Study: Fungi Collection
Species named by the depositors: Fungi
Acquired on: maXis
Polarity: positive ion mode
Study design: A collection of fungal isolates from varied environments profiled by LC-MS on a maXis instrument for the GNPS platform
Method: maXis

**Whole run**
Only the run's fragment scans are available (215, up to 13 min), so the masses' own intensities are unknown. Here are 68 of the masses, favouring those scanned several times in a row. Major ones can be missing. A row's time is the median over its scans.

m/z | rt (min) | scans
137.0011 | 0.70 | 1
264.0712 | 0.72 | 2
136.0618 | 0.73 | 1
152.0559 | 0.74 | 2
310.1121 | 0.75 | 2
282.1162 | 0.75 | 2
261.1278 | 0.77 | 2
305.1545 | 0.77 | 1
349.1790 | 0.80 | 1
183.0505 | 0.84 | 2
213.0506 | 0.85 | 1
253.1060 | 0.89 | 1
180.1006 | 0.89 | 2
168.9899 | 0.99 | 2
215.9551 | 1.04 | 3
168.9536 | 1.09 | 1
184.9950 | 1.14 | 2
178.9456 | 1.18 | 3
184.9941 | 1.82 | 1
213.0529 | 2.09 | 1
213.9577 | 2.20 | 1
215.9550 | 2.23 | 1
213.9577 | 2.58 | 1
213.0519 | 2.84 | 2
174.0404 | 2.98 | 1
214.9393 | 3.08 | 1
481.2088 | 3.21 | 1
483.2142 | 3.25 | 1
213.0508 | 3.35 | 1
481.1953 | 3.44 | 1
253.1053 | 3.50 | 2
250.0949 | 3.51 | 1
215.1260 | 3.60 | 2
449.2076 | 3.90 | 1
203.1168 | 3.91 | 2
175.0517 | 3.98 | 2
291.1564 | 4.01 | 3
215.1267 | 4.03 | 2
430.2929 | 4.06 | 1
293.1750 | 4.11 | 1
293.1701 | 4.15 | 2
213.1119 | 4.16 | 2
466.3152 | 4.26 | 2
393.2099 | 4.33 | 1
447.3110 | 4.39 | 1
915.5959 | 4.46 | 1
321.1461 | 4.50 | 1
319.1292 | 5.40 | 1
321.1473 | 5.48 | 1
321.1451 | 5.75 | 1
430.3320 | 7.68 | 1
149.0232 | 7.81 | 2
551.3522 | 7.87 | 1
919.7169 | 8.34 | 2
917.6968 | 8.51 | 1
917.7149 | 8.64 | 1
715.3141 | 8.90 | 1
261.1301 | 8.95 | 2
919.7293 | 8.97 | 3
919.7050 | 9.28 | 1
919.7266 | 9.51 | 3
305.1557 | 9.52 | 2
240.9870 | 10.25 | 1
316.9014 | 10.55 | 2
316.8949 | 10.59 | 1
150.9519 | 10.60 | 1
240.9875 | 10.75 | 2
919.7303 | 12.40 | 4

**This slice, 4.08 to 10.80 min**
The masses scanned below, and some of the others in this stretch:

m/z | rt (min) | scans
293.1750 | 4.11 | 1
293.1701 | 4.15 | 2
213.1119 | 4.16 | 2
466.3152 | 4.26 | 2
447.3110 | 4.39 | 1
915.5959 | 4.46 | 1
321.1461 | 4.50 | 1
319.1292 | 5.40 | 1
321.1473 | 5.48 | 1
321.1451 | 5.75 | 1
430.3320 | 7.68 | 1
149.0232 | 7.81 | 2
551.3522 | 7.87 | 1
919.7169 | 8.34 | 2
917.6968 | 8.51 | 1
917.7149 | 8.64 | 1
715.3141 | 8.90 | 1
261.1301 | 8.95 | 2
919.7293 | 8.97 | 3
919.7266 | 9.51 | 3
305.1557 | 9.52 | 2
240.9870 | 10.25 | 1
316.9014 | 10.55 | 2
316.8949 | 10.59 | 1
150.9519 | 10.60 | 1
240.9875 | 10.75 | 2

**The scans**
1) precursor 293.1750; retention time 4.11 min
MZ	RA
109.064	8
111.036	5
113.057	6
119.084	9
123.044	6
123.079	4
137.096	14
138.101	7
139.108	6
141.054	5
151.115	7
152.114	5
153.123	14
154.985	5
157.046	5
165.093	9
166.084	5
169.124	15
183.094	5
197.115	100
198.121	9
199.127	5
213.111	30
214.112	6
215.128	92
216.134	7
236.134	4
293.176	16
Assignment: Losses from the precursor: C6H6 to 215.128. Candidate ion formulas, none certain: C17H25O4+, score 0.64. The first would be C17H24O4 as [M+H]+. Under C17H25O4+: peaks explained: 215.128 C11H19O4+, 213.111 C11H17O4+, 197.115 C11H17O3+, 169.124 C10H17O2+, 141.054 C7H9O3+, 137.096 C9H13O+, 123.079 C8H11O+, 123.044 C7H7O2+, 119.084 C9H11+, 109.064 C7H9O+.

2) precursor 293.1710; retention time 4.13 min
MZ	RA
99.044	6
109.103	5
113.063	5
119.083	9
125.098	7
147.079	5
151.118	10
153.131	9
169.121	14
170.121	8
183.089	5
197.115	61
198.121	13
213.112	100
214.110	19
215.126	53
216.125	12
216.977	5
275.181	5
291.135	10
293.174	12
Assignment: Losses from the precursor: C6H6 to 215.126. Candidate ion formulas, none certain: C12H25N2O6+, score 0.10.

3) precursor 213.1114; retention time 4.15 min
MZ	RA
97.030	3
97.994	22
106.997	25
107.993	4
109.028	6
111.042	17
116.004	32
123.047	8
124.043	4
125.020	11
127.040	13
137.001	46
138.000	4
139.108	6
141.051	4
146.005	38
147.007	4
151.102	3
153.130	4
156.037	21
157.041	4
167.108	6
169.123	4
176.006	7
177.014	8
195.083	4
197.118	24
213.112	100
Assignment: Tentative composition C11H17O4+. This spectrum alone may not be enough to confirm it. Much of the strong signal is not assigned to this ion.

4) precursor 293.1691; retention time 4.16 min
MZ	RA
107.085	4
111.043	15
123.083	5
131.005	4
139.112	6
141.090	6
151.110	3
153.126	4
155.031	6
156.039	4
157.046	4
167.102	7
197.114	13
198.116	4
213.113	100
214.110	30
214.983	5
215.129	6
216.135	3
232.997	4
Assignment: Candidate ion formulas, none certain: C12H25N2O6+, score 0.14.

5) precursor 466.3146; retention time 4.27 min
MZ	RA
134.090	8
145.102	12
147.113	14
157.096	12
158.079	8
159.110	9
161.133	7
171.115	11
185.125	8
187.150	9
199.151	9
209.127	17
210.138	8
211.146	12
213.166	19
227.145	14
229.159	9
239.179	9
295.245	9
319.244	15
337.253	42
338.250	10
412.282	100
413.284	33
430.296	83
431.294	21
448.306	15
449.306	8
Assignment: [M+H]+ of C26H43NO6. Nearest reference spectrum glycocholic acid, CC(CCC(=O)NCC(=O)O)C1CCC2C3C(O)CC4CC(O)CCC4(C)C3CC(O)C12C; the fit is partial, so an isomer is as likely. (Lipids and lipid-like molecules / Steroids and steroid derivatives).
Assigned peaks: 171.115 C13H15+; 187.150 C14H19+; 227.145 C16H19O+; 229.159 C16H21O+; 239.179 C18H23+; 319.244 C24H31+; 337.253 C24H33O+; 412.282 C26H38NO3+; 430.296 C26H40NO4+; 448.306 C26H42NO5+

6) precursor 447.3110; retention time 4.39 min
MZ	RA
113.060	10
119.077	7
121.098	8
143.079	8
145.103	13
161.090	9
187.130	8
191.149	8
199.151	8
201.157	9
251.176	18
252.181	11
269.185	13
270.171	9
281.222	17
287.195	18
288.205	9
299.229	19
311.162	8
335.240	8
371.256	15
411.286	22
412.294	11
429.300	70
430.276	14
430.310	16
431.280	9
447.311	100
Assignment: Tentative composition C27H43O5+.

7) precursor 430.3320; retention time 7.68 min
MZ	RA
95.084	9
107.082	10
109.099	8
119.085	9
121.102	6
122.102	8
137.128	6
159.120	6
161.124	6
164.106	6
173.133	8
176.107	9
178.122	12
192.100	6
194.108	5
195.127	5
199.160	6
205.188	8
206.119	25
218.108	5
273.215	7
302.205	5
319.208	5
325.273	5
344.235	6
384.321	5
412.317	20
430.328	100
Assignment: Tentative composition C27H44NO3+. (p = 0.84).
Assigned peaks: 95.084 C7H11+; 119.085 C9H11+; 121.102 C9H13+; 164.106 C10H14NO+; 173.133 C13H17+; 176.107 C11H14NO+; 178.122 C11H16NO+; 192.100 C11H14NO2+; 206.119 C12H16NO2+; 325.273 C20H37O3+; 412.317 C27H42NO2+; 430.328 C27H44NO3+ (precursor)

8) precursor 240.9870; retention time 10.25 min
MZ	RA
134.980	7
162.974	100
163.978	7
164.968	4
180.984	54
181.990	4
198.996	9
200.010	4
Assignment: Likely inorganic or metal-containing ion. (p = 0.80)

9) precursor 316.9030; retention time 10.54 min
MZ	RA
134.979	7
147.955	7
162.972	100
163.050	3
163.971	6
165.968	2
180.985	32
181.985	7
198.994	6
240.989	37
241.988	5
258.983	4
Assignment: Likely inorganic or metal-containing ion. (p = 0.80)

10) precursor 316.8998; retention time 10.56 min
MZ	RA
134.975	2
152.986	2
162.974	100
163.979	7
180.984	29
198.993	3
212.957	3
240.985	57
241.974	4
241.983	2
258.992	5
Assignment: Likely inorganic or metal-containing ion. (p = 0.80)

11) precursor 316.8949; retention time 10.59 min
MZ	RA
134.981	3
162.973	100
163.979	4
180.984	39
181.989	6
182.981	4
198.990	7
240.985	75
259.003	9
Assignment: Likely inorganic or metal-containing ion. (p = 0.80)

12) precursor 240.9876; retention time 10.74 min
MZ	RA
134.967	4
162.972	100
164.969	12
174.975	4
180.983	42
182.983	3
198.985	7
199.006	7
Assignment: Likely inorganic or metal-containing ion. (p = 0.80)

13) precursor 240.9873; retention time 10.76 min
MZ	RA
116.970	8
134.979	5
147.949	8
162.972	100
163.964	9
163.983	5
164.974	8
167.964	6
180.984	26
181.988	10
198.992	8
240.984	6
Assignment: Likely inorganic or metal-containing ion. (p = 0.80)

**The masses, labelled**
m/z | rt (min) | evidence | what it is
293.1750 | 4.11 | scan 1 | not assigned
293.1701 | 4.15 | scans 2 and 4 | not assigned
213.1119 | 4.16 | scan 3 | tentatively C11H17O4+ (the spectrum may be mixed)
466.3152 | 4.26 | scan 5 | tentatively glycocholic acid or an isomer, C26H43NO6 [M+H]+
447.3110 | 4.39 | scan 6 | tentatively C27H43O5+
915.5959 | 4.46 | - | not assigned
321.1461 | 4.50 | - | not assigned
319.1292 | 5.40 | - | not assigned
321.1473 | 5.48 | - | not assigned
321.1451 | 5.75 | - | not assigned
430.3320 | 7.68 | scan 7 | tentatively C27H44NO3+
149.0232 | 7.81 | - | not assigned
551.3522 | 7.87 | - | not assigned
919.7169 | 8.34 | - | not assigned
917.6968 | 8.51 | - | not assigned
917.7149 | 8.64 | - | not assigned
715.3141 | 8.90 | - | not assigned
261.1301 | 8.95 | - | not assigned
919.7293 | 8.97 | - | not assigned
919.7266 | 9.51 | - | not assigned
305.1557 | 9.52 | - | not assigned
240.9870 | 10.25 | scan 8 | probably an inorganic or metal-containing ion
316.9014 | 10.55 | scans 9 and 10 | probably an inorganic or metal-containing ion
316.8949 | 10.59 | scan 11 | probably an inorganic or metal-containing ion
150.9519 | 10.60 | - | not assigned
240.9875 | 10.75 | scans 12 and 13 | probably an inorganic or metal-containing ion